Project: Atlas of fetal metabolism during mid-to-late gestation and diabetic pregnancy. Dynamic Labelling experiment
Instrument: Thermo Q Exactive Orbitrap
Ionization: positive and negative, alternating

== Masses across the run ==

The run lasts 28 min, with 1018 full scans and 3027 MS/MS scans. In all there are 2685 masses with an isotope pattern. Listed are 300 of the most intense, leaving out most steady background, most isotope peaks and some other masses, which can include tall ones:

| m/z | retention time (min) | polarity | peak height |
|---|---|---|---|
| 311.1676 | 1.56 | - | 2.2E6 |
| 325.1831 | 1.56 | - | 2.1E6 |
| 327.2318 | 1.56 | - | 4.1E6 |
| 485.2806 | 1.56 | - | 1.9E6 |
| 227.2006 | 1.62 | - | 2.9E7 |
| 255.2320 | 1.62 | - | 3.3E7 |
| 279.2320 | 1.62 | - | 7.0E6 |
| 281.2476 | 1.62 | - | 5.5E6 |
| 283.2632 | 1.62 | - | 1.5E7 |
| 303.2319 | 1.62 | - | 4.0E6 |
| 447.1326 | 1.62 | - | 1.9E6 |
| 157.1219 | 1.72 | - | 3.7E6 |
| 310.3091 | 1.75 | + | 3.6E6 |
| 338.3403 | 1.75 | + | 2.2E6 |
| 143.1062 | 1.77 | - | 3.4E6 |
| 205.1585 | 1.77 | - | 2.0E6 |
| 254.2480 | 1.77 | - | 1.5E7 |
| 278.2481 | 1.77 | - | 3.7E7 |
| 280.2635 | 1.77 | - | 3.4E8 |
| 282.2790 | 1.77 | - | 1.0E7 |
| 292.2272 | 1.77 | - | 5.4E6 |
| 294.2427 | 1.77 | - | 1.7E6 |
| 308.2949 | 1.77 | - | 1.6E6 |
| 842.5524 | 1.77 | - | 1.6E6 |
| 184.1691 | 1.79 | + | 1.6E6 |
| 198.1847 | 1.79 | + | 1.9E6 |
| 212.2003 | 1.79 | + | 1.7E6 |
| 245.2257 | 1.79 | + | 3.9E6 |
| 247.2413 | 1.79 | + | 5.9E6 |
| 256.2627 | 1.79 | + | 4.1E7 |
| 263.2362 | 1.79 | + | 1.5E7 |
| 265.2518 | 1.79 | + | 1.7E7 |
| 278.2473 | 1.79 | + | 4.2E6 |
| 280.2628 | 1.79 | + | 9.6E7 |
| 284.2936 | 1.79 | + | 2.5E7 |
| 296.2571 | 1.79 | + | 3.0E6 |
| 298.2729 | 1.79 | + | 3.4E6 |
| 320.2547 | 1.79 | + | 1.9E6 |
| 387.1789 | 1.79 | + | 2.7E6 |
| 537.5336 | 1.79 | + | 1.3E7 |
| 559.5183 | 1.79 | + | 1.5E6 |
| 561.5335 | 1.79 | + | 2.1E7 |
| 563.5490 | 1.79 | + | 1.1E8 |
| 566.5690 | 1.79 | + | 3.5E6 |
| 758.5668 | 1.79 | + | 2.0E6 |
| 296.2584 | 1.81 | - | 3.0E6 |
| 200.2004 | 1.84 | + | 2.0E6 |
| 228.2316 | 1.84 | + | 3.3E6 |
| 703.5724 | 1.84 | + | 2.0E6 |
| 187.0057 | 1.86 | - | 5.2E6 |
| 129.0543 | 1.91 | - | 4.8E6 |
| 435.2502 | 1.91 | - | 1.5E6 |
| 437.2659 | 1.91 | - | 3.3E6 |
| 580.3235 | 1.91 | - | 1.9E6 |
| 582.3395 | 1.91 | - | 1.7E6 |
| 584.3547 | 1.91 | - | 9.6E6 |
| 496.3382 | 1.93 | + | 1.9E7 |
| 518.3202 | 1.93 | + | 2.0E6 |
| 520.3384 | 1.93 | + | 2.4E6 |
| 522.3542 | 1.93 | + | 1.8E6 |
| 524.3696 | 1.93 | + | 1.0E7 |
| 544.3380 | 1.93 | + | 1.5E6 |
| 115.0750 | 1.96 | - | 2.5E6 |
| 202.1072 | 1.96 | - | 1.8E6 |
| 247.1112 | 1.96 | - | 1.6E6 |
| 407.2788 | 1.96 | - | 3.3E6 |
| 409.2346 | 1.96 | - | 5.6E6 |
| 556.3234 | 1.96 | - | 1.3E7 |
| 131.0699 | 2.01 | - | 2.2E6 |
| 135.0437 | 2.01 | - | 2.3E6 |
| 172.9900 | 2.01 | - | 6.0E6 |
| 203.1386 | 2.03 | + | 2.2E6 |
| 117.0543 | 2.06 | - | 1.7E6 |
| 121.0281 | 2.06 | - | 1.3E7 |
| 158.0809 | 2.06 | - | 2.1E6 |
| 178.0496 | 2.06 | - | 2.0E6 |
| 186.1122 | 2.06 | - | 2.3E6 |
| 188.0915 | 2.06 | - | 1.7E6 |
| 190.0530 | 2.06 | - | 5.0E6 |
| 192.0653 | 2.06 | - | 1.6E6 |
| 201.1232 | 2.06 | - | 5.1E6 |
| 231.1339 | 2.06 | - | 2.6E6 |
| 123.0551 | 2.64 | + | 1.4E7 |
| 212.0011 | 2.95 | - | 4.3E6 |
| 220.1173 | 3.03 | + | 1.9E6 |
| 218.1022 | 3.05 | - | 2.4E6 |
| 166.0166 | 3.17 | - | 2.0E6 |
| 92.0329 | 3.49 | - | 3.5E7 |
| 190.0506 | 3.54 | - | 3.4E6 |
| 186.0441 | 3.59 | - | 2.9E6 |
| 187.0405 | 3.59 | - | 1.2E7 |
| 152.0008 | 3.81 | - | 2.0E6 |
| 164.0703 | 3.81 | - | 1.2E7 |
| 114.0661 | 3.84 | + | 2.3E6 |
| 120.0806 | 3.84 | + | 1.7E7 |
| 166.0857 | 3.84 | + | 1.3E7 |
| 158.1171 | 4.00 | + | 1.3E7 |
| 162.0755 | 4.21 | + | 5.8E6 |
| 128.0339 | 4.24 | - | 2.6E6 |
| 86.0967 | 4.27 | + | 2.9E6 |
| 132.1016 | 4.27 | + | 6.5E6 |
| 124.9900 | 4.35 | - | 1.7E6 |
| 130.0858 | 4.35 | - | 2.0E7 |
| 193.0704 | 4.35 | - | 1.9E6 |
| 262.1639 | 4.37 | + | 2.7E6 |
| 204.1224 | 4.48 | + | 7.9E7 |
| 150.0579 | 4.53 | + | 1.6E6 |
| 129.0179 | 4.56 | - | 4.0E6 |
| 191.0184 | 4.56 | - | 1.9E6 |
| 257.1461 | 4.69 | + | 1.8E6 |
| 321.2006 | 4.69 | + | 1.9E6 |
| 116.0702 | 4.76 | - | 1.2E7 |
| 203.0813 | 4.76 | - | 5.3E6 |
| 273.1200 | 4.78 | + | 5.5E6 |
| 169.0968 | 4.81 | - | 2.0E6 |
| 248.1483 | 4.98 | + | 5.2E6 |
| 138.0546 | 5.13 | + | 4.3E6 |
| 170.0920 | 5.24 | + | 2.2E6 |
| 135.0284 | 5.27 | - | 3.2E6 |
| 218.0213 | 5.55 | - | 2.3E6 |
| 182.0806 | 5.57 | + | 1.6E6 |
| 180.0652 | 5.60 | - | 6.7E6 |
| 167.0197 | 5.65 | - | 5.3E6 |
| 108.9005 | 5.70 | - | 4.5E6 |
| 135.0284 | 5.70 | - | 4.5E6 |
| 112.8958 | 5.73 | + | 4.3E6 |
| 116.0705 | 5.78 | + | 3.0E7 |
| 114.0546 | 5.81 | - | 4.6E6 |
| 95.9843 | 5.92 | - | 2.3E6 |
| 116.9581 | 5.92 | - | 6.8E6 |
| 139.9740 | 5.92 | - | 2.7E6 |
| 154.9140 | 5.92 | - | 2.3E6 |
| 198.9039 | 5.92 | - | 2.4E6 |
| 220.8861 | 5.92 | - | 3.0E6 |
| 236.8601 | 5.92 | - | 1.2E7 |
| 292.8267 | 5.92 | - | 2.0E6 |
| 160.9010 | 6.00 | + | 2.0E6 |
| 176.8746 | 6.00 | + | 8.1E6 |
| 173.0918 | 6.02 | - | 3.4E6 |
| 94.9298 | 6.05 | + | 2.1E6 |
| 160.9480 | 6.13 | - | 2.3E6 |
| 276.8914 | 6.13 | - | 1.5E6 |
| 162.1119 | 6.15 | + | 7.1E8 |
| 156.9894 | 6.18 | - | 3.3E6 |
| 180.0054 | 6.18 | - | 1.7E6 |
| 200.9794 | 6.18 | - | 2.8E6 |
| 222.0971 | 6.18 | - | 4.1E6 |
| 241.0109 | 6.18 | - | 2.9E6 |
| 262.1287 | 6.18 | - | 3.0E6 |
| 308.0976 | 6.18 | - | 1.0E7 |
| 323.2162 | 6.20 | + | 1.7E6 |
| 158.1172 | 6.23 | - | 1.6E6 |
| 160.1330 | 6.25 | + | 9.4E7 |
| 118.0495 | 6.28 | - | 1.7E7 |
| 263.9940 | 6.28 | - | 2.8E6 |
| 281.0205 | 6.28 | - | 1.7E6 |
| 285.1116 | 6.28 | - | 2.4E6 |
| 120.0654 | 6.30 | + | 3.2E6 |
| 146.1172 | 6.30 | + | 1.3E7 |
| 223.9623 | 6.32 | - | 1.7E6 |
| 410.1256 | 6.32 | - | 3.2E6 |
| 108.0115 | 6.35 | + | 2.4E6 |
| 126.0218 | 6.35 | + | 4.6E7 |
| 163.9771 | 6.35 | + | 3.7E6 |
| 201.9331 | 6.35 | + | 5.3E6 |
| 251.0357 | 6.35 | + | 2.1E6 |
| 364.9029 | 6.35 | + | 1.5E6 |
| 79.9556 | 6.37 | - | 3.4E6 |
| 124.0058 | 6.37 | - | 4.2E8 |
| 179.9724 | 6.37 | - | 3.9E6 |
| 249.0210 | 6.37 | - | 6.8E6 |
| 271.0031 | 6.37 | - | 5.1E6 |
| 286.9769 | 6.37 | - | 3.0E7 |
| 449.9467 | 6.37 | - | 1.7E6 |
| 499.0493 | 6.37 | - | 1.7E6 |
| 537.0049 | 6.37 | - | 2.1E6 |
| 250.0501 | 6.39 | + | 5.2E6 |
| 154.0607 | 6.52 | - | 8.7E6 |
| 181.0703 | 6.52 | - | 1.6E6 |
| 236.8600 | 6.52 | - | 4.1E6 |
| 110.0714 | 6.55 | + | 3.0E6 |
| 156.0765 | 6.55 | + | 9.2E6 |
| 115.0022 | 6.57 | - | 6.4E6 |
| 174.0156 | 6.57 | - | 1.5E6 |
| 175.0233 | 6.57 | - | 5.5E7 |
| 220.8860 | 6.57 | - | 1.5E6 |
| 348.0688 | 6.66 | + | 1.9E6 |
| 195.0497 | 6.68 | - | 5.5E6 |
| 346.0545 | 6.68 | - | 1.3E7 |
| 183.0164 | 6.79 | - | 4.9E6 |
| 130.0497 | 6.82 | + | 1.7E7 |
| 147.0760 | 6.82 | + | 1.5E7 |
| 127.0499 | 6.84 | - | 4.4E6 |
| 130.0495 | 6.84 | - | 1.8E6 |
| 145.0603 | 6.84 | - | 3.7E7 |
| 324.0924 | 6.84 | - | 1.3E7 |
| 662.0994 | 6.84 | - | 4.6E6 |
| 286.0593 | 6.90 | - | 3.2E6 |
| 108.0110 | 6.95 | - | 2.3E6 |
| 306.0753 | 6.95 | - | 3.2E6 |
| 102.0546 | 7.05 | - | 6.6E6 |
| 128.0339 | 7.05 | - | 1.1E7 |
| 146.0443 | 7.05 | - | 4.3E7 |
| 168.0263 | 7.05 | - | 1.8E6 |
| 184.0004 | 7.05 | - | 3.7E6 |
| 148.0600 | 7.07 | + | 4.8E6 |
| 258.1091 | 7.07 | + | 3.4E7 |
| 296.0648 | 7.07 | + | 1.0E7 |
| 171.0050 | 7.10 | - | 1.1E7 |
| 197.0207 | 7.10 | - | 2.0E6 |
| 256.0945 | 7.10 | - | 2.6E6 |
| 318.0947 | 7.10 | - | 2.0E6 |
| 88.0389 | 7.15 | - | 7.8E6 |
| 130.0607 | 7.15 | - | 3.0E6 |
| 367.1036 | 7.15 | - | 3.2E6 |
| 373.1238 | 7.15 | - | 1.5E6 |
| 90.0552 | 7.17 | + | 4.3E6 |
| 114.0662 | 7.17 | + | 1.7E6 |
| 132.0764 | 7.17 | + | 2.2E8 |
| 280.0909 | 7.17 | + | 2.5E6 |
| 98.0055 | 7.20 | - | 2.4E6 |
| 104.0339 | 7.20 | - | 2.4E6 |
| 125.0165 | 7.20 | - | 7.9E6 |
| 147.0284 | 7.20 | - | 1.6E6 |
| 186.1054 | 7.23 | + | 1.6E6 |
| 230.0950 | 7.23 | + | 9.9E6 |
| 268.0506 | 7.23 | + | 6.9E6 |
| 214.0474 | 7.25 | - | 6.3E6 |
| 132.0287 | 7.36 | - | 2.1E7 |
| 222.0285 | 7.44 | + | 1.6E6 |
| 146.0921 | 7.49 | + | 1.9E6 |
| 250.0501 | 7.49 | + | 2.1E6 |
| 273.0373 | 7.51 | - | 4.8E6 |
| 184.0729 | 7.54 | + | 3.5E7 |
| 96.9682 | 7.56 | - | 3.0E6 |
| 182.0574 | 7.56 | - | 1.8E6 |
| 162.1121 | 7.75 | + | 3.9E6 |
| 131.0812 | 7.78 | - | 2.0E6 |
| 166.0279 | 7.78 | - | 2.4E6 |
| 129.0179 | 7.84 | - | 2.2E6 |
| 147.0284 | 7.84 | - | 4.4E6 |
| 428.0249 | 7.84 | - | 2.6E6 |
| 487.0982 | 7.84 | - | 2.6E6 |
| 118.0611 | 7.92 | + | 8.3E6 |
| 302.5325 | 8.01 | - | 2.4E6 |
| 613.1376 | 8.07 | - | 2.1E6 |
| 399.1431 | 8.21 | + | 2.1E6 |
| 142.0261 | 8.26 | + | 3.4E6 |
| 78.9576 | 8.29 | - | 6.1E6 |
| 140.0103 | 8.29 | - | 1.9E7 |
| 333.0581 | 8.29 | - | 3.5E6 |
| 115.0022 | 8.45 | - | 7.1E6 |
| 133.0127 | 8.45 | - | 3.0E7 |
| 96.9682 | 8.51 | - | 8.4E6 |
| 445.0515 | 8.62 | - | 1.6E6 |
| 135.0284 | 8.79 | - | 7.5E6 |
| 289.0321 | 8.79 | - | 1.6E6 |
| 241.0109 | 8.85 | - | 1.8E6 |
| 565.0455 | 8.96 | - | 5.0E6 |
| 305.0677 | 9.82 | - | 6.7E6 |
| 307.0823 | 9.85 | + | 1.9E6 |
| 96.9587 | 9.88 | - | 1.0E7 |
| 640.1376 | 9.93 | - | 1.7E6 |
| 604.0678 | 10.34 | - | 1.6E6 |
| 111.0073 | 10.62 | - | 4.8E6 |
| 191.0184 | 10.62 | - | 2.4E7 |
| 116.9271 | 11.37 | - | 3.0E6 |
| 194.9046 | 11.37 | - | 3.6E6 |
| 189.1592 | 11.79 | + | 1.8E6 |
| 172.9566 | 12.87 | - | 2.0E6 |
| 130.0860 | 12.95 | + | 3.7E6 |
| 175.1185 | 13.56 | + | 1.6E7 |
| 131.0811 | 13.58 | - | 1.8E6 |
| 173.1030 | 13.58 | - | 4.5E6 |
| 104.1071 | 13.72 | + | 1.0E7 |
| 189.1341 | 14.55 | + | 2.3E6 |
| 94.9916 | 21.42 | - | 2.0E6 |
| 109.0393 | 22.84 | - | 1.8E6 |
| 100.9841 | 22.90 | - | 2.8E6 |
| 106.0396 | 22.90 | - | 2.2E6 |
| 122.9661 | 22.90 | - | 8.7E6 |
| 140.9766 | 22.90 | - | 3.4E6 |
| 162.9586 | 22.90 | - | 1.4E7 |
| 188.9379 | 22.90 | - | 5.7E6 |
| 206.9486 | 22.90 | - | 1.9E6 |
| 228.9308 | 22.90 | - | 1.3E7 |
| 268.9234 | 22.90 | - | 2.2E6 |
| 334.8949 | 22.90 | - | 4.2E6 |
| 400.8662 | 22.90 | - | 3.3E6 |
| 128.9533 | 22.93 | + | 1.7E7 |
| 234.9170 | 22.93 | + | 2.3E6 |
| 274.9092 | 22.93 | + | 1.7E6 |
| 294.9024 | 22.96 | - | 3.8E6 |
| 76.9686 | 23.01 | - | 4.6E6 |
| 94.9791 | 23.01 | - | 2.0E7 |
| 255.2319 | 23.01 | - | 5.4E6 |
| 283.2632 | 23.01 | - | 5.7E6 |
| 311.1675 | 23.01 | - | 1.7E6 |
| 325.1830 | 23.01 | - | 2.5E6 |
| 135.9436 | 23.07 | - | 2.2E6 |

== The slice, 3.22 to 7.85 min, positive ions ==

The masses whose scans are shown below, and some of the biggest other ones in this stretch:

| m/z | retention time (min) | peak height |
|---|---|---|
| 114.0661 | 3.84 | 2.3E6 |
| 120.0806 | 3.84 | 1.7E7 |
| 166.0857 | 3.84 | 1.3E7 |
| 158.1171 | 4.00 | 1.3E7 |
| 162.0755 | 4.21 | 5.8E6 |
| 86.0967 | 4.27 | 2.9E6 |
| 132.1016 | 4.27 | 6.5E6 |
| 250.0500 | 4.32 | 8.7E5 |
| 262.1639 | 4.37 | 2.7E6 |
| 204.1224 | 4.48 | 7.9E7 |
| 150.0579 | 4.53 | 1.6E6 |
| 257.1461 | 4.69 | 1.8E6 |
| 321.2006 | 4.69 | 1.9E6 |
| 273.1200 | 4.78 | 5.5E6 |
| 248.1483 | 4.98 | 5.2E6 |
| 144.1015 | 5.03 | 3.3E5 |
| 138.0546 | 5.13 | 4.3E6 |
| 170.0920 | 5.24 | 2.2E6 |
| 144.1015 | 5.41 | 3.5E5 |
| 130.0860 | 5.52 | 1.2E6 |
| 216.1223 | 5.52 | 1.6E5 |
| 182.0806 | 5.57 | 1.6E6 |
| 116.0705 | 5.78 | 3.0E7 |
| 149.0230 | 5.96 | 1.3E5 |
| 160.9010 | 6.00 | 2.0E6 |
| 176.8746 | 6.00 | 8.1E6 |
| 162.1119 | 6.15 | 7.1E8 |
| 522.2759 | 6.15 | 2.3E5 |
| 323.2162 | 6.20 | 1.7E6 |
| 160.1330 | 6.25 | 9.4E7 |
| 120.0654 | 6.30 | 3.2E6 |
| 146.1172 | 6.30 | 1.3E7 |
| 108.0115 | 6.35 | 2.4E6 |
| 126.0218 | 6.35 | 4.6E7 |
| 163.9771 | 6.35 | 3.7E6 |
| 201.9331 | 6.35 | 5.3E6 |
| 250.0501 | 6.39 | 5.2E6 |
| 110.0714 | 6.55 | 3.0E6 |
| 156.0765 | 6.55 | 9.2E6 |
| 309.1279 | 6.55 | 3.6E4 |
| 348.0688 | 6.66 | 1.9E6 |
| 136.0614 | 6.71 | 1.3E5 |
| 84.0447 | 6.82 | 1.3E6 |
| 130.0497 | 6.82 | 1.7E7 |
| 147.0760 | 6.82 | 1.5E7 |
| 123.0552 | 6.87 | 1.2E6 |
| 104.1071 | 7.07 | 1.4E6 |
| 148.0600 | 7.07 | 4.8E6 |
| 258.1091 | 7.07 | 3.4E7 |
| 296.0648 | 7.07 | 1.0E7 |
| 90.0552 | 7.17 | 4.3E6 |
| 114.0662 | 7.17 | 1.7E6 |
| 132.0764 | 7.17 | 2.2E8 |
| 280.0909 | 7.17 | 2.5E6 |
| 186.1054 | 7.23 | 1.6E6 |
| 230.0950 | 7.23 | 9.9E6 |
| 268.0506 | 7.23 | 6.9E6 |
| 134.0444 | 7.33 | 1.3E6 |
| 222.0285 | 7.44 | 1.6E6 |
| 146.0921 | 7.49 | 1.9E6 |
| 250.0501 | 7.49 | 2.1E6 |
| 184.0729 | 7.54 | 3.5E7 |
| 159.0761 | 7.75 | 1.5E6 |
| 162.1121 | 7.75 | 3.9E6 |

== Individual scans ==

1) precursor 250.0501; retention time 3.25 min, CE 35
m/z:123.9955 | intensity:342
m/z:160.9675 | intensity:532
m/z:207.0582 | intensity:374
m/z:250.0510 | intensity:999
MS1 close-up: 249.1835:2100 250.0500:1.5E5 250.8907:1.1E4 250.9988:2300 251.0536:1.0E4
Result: Ion formula C7H17KNO4S+; adduct and structure open. Another ion of the same compound would help confirm this.

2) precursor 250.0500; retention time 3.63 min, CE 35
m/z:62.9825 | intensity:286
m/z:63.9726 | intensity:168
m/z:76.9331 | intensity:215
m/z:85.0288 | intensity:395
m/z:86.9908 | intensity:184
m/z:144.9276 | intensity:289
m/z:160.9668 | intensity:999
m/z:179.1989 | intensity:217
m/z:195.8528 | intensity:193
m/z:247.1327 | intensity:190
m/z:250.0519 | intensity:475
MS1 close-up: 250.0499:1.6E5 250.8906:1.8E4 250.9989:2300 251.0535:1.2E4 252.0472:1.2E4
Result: Reads as inorganic or metal-containing ion. Estimated probability 0.65.

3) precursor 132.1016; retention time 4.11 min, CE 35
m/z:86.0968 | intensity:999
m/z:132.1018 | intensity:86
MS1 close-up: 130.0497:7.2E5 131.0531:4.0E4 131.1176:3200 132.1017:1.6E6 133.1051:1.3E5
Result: Ion C6H14NO2+, likely [M+H]+ of C6H13NO2; structure open. A better scan would help confirm this. Estimated probability 0.72.
Structure candidates for C6H13NO2 [M+H]+, most likely first:
  0.25 Leucine, CC(C)CC(N)C(=O)O
  0.07 Isoleucine, CCC(C)C(N)C(=O)O
  0.03 2-(ethylamino)butanoic acid, CCNC(CC)C(=O)O
  0.65 other
Peak formulas, by exact mass:
  132.1018 C6H14NO2+ precursor
  86.0968 C5H12N+

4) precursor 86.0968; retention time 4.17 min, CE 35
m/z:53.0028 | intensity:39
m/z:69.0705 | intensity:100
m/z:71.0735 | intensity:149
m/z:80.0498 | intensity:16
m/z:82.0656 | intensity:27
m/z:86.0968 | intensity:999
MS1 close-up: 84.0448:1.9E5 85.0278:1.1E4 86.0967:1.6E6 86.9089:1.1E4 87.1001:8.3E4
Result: Appears at about the same time as scan 3, which has this ion among its fragments, so it may be a piece formed before the scan. Going by this scan only: Best ion formula, uncertain: C5H12N+. Estimated probability 0.82.
Structure candidates for C5H11N [M+H]+, most likely first:
  0.10 Piperidine, C1CCNCC1
  0.04 3-methylbut-3-en-2-amine, C=C(C)C(C)N
  0.86 other
Peak formulas, by exact mass:
  86.0968 C5H12N+ precursor
  69.0705 C5H9+

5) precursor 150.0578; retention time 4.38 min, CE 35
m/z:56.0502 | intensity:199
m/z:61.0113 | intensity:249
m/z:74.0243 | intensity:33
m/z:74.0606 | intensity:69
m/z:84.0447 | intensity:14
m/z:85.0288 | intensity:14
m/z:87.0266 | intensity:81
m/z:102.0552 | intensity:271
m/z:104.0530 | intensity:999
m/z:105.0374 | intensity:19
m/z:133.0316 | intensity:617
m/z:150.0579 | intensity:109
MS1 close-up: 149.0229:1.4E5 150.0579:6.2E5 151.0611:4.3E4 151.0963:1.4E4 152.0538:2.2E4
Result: [M+H]+ of Methionine (C5H11NO2S); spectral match. CSCCC(N)C(=O)O.
Peak formulas, by exact mass:
  150.0579 C5H12NO2S+ precursor
  133.0316 C5H9O2S+
  105.0374 C4H9OS+
  104.0530 C4H10NS+
  102.0552 C4H8NO2+
  87.0266 C4H7S+
  85.0288 C4H5O2+
  84.0447 C4H6NO+
  74.0606 C3H8NO+
  74.0243 C2H4NO2+
  61.0113 C2H5S+
  56.0502 C3H6N+

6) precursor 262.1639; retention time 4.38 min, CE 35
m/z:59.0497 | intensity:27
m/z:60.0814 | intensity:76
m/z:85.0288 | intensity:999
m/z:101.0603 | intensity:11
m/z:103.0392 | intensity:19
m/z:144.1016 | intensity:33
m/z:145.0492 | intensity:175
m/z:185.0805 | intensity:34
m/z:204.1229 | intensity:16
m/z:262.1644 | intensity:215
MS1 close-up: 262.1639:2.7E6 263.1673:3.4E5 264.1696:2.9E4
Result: Lipid: CAR 5:0;O (C12H23NO5, [M+H]+).
Peak formulas, by exact mass:
  262.1644 C12H24NO5+ precursor
  145.0492 C6H9O4+
  85.0288 C4H5O2+
  60.0814 C3H10N+

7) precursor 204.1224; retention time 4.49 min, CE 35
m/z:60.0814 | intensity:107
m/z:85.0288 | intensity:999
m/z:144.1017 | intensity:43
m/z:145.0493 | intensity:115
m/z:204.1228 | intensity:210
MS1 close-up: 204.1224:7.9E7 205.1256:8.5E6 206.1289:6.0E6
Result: Ion formula C9H18NO4+; adduct and structure open. Estimated probability 1.00.
Peak formulas, by exact mass:
  204.1228 C9H18NO4+ precursor
  145.0493 C6H9O4+
  144.1017 C7H14NO2+
  85.0288 C4H5O2+
  60.0814 C3H10N+

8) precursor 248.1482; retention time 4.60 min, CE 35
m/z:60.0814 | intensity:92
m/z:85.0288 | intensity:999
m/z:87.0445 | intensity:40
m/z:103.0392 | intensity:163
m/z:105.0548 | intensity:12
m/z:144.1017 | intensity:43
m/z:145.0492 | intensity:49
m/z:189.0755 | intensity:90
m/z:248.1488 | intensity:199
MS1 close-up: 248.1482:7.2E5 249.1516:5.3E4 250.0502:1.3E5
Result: C11H21NO5, seen as [M+H]+: CAR 4:0;O.
Peak formulas, by exact mass:
  248.1488 C11H22NO5+ precursor
  189.0755 C8H13O5+
  144.1017 C7H14NO2+
  103.0392 C4H7O3+
  85.0288 C4H5O2+
  60.0814 C3H10N+

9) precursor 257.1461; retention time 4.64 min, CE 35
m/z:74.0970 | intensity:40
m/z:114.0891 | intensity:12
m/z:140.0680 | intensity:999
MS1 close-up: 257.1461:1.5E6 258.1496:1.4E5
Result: Ion formula C10H22N2NaO4+; adduct and structure open. Estimated probability 0.96. Class: Carboxylic acids and derivatives.
Peak formulas, by exact mass:
  140.0680 C5H11NNaO2+
  74.0970 C4H12N+

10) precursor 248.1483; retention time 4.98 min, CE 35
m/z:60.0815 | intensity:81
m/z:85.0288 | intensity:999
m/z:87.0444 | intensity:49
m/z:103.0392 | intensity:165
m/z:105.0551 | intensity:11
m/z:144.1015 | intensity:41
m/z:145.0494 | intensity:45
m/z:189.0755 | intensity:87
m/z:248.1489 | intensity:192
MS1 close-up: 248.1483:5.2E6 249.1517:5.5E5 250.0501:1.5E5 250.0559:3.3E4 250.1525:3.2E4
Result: C11H21NO5, seen as [M+H]+: CAR 4:0;O.
Peak formulas, by exact mass:
  248.1489 C11H22NO5+ precursor
  189.0755 C8H13O5+
  144.1015 C7H14NO2+
  103.0392 C4H7O3+
  85.0288 C4H5O2+
  60.0815 C3H10N+

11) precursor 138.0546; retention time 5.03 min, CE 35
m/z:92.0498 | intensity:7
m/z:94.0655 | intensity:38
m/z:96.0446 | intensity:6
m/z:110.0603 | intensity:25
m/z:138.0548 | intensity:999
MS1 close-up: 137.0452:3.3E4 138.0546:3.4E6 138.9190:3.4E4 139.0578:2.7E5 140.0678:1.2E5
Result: Ion formula C7H8NO2+; adduct and structure open. Estimated probability 1.00.
Peak formulas, by exact mass:
  138.0548 C7H8NO2+ precursor
  110.0603 C6H8NO+
  96.0446 C5H6NO+
  94.0655 C6H8N+
  92.0498 C6H6N+

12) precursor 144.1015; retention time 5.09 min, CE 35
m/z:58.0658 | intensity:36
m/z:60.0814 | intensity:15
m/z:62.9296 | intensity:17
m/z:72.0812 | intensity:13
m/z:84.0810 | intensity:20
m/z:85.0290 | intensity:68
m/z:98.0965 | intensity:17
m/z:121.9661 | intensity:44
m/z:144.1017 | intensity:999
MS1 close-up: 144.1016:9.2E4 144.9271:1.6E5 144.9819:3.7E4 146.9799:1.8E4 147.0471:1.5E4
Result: Ion formula C7H14NO2+; adduct and structure open. Estimated probability 0.97.
Peak formulas, by exact mass:
  144.1017 C7H14NO2+ precursor
  98.0965 C6H12N+
  85.0290 C4H5O2+
  84.0810 C5H10N+
  72.0812 C4H10N+
  60.0814 C3H10N+
  58.0658 C3H8N+

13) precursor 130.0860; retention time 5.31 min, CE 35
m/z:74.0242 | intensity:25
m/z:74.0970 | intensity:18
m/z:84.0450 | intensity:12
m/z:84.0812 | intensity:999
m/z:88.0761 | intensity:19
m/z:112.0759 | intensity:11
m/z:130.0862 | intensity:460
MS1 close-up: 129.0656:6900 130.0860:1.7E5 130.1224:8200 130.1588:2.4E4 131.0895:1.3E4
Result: Ion formula C6H12NO2+; adduct and structure open. Estimated probability 1.00.
Peak formulas, by exact mass:
  130.0862 C6H12NO2+ precursor
  84.0812 C5H10N+

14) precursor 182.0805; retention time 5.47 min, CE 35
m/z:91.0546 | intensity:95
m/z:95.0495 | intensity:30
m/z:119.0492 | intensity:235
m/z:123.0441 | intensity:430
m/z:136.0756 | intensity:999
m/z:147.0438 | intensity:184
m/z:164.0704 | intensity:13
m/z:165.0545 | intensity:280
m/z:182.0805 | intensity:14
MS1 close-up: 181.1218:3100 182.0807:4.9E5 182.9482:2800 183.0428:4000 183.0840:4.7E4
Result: [M+H]+, C9H11NO3, NC(Cc1ccc(O)cc1)C(=O)O, Tyrosine [level 2].
Peak formulas, by exact mass:
  182.0805 C9H12NO3+ precursor
  165.0545 C9H9O3+
  147.0438 C9H7O2+
  136.0756 C8H10NO+
  123.0441 C7H7O2+
  119.0492 C8H7O+
  95.0495 C6H7O+
  91.0546 C7H7+

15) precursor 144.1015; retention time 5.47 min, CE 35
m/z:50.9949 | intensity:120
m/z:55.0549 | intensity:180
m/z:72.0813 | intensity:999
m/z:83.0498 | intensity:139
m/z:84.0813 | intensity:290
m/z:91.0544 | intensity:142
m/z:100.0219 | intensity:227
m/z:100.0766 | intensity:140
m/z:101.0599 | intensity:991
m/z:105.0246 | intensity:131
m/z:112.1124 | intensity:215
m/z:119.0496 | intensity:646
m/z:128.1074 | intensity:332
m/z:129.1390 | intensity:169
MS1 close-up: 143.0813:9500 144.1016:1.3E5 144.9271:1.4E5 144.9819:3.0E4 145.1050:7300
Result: Ion formula C7H14NO2+; adduct and structure open. Estimated probability 0.93.
Peak formulas, by exact mass:
  101.0599 C5H9O2+
  100.0766 C5H10NO+
  91.0544 C7H7+
  84.0813 C5H10N+
  83.0498 C5H7O+
  72.0813 C4H10N+
  55.0549 C4H7+

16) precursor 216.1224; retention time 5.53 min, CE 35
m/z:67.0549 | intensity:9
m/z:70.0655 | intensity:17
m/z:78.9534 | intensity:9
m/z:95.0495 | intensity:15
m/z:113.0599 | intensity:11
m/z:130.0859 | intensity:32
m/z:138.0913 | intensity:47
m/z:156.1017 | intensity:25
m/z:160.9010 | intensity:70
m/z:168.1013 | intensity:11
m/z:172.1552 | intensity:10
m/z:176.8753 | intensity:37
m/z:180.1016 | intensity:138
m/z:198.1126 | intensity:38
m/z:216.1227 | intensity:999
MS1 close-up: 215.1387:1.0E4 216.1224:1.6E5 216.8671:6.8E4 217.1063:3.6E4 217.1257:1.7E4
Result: Ion C10H18NO4+, likely [M+H]+ of C10H17NO4; structure open. Estimated probability 0.77.
Peak formulas, by exact mass:
  216.1227 C10H18NO4+ precursor
  198.1126 C10H16NO3+
  180.1016 C10H14NO2+
  168.1013 C9H14NO2+
  156.1017 C8H14NO2+
  138.0913 C8H12NO+
  130.0859 C6H12NO2+
  113.0599 C6H9O2+
  95.0495 C6H7O+
  70.0655 C4H8N+
  67.0549 C5H7+

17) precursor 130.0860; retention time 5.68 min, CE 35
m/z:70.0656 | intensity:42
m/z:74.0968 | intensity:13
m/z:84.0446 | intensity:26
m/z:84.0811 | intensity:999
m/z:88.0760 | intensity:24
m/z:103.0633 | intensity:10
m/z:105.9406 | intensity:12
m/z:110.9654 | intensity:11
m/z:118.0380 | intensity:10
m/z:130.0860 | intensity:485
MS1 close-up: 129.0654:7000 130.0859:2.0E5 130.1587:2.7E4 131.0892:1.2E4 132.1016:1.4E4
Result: Ion C6H12NO2+, likely [M+H]+ of C6H11NO2; structure open. Estimated probability 0.98.
Structure candidates for C6H11NO2 [M+H]+, most likely first:
  0.33 Pipecolic acid, O=C(O)C1CCCCN1
  0.67 other
Peak formulas, by exact mass:
  130.0860 C6H12NO2+ precursor
  84.0811 C5H10N+
  70.0656 C4H8N+

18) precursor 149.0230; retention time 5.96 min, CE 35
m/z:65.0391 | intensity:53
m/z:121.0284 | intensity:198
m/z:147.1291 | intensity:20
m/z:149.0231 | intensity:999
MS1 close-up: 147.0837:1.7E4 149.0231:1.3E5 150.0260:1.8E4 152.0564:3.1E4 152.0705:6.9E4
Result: Ion formula C8H5O3+; adduct and structure open. Estimated probability 1.00.
Peak formulas, by exact mass:
  149.0231 C8H5O3+ precursor
  121.0284 C7H5O2+
  65.0391 C5H5+

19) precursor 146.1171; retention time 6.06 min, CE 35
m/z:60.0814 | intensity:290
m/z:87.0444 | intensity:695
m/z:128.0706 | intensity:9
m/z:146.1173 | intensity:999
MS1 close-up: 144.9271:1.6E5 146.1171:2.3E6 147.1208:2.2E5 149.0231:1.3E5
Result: Ion formula C7H16NO2+; adduct and structure open. Estimated probability 1.00.
Peak formulas, by exact mass:
  146.1173 C7H16NO2+ precursor
  87.0444 C4H7O2+
  60.0814 C3H10N+

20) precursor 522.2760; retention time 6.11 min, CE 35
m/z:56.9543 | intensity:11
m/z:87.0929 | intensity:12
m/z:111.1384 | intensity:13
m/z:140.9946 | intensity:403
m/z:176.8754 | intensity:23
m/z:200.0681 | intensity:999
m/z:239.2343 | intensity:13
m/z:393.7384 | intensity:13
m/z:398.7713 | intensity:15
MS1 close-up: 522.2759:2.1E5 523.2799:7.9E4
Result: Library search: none. Tentative formulas, best first: C24H41N3NaO8+, score 0.08.

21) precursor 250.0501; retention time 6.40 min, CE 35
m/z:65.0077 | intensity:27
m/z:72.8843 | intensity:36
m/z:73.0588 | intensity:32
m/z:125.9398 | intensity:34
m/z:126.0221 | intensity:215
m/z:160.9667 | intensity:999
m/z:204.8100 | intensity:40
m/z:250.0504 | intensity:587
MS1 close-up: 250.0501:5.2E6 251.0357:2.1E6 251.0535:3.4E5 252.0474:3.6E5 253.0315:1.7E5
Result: Ion formula C7H17KNO4S+; adduct and structure open. Another ion of the same compound would help confirm this. Estimated probability 0.98.
Peak formulas, by exact mass:
  250.0504 C7H17KNO4S+ precursor
  160.9667 C3H6KO3S+
  126.0221 C2H8NO3S+

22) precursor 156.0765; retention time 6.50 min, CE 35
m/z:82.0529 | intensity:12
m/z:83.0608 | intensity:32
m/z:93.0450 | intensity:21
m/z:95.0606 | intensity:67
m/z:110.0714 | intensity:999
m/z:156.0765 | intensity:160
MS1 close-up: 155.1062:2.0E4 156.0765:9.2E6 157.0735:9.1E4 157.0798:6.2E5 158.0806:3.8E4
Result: C6H9N3O2, seen as [M+H]+. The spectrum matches histidine, NC(Cc1cnc[nH]1)C(=O)O (MSI level 2).
Peak formulas, by exact mass:
  156.0765 C6H10N3O2+ precursor
  110.0714 C5H8N3+ histidine immonium
  95.0606 C5H7N2+
  93.0450 C5H5N2+
  83.0608 C4H7N2+ from *Cc1cnc[nH]1

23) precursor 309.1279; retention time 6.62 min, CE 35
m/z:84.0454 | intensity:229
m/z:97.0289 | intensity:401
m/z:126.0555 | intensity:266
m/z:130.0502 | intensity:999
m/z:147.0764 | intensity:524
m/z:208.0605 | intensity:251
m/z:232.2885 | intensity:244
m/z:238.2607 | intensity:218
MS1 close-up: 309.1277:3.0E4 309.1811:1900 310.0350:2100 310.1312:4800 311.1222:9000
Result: Ion C11H21N2O8+, likely [M+H]+ of C11H20N2O8; structure open. A better scan would help confirm this. Estimated probability 0.92.
Structure candidates for C11H20N2O8 [M+H]+, most likely first:
  0.11 NC(=O)CCC(NCC1(O)OCC(O)C(O)C1O)C(=O)O
  0.09 NC(=O)CCC(NCC(=O)C(O)C(O)C(O)CO)C(=O)O
  0.08 NC(=O)CCC(NC(C=O)C(O)C(O)C(O)CO)C(=O)O (in silico)
  0.05 NC(=O)CCC(NC1OC(CO)C(O)C(O)C1O)C(=O)O
  0.67 other
Peak formulas, by exact mass:
  208.0605 C10H10NO4+
  147.0764 C5H11N2O3+
  130.0502 C5H8NO3+
  126.0555 C6H8NO2+
  97.0289 C5H5O2+
  84.0454 C4H6NO+

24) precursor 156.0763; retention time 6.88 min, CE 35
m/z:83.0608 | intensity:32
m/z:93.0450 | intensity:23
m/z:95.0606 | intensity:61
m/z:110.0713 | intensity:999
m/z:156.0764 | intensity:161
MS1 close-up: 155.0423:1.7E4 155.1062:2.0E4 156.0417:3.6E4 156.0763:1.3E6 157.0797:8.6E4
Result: [M+H]+ of C6H9N3O2: histidine, NC(Cc1c[nH]cn1)C(=O)O. Estimated probability 0.91.
Structure candidates for C6H9N3O2 [M+H]+, most likely first:
  0.91 histidine, NC(Cc1c[nH]cn1)C(=O)O
  0.09 other
Peak formulas, by exact mass:
  156.0764 C6H10N3O2+ precursor
  110.0713 C5H8N3+ histidine immonium
  95.0606 C5H7N2+

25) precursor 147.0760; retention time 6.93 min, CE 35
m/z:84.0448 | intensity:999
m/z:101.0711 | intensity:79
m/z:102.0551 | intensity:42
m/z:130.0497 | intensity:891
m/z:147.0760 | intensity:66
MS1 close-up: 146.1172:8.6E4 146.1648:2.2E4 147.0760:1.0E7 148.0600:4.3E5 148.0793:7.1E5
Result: [M+H]+ of C5H10N2O3: Glutamine, NC(=O)CCC(N)C(=O)O. Estimated probability 0.91.
Structure candidates for C5H10N2O3 [M+H]+, most likely first:
  0.91 Glutamine, NC(=O)CCC(N)C(=O)O
  0.09 other
Peak formulas, by exact mass:
  147.0760 C5H11N2O3+ precursor
  130.0497 C5H8NO3+
  102.0551 C4H8NO2+
  101.0711 C4H9N2O+
  84.0448 C4H6NO+

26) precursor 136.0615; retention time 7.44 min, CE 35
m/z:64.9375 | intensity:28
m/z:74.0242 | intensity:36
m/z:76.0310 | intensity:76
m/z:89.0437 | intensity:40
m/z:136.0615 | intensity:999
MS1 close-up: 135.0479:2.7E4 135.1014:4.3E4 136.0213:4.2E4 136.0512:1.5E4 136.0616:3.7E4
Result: Best ion formula, uncertain: C5H6N5+. The spectrum may be mixed.

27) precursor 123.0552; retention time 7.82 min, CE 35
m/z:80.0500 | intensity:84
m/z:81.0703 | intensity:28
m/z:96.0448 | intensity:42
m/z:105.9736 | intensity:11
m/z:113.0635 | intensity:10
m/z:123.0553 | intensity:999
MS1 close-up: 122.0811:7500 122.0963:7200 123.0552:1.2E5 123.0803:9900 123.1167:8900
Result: Ion C6H7N2O+, likely [M+H]+ of C6H6N2O; structure open. Estimated probability 0.91.
Peak formulas, by exact mass:
  123.0553 C6H7N2O+ precursor
  96.0448 C5H6NO+
  80.0500 C5H6N+

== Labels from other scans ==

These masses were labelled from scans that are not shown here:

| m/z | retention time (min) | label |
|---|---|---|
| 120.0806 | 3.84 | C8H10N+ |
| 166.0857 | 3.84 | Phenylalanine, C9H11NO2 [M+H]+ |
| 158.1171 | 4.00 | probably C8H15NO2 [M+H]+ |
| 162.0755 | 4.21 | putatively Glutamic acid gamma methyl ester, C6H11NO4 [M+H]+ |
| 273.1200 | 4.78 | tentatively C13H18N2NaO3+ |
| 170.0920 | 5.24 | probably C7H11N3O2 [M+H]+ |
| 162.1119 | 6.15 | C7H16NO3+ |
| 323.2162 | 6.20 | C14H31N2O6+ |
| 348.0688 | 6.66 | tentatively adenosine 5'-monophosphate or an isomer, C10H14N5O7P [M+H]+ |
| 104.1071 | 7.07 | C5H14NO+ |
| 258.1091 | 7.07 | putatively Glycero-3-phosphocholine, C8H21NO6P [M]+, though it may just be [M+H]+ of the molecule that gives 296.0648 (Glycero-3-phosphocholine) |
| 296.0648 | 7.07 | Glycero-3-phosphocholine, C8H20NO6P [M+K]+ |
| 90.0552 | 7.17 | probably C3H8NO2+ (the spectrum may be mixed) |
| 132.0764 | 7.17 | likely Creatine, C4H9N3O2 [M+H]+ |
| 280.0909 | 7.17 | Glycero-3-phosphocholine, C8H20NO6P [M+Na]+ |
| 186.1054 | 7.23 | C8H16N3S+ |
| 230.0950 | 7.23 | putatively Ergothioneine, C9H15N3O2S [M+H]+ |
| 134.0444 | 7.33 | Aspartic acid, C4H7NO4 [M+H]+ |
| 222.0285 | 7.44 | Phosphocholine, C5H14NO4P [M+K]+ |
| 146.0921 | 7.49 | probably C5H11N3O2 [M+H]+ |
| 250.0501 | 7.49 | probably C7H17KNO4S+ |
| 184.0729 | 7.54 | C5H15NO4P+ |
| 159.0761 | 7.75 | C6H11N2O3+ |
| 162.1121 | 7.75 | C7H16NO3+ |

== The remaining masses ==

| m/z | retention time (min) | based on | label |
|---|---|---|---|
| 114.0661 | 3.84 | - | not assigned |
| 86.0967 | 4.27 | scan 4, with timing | C5H12N+, probably an in-source fragment of the molecule that gives 132.1016 (C6H13NO2) |
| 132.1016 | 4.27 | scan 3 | probably C6H13NO2 [M+H]+ |
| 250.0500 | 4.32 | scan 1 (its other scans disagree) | probably C7H17KNO4S+ |
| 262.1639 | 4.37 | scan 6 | CAR 5:0;O, C12H23NO5 [M+H]+ |
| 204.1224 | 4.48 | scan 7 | C9H18NO4+ |
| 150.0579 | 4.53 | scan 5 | putatively Methionine, C5H11NO2S [M+H]+ |
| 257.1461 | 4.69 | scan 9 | C10H22N2NaO4+ |
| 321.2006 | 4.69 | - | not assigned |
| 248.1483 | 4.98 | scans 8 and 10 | putatively CAR 4:0;O, C11H21NO5 [M+H]+ |
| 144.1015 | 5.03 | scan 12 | C7H14NO2+ |
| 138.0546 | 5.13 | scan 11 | C7H8NO2+ |
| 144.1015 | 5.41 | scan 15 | C7H14NO2+ |
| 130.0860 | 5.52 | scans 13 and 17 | probably C6H11NO2 [M+H]+ |
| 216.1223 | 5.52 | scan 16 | probably C10H17NO4 [M+H]+ |
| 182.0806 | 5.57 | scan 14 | putatively Tyrosine, C9H11NO3 [M+H]+ |
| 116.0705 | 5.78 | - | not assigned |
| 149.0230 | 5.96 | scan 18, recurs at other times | C8H5O3+ (perhaps background, or a peak's tail) |
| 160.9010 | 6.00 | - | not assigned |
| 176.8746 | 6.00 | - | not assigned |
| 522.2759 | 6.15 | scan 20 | not assigned |
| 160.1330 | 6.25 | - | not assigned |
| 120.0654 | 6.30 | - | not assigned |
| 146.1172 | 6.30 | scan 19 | C7H16NO2+ |
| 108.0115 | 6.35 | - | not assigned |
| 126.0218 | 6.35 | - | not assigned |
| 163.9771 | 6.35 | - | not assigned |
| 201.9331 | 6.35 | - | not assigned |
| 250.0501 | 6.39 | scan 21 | probably C7H17KNO4S+ |
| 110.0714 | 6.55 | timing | probably an in-source fragment of the molecule that gives 156.0765 (putatively histidine) |
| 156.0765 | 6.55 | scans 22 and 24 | putatively histidine, C6H9N3O2 [M+H]+ |
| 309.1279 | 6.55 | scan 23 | probably C11H20N2O8 [M+H]+ |
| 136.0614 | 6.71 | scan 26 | tentatively C5H6N5+ (the spectrum may be mixed) |
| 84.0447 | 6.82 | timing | probably an in-source fragment of the molecule that gives 147.0760 (Glutamine) |
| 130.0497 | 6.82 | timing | probably [M+H-NH3]+ of the molecule that gives 147.0760 (Glutamine) |
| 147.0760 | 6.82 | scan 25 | Glutamine, C5H10N2O3 [M+H]+ |
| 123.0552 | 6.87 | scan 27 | probably C6H6N2O [M+H]+ |
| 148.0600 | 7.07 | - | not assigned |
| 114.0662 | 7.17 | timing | probably [M+H-H2O]+ of the molecule that gives 132.0764 (likely Creatine) |
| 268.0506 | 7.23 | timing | probably [M+K]+ of the molecule that gives 230.0950 (putatively Ergothioneine) |

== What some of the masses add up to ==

- At 4.27 min, 2 masses probably come from one molecule, C6H13NO2: 132.1016 [M+H]+ and 86.0967 fragment.
- At 6.55 min, 2 masses probably come from one molecule, putatively histidine (C6H9N3O2): 156.0765 [M+H]+ and 110.0714 fragment.
- At 6.82 min, 3 masses probably come from one molecule, Glutamine (C5H10N2O3): 147.0760 [M+H]+, 130.0497 [M+H-NH3]+ and 84.0447 fragment.
- At 7.17 min, 2 masses probably come from one molecule, likely Creatine (C4H9N3O2): 132.0764 [M+H]+ and 114.0662 [M+H-H2O]+.
- At 7.23 min, 2 masses probably come from one molecule, putatively Ergothioneine (C9H15N3O2S): 230.0950 [M+H]+ and 268.0506 [M+K]+.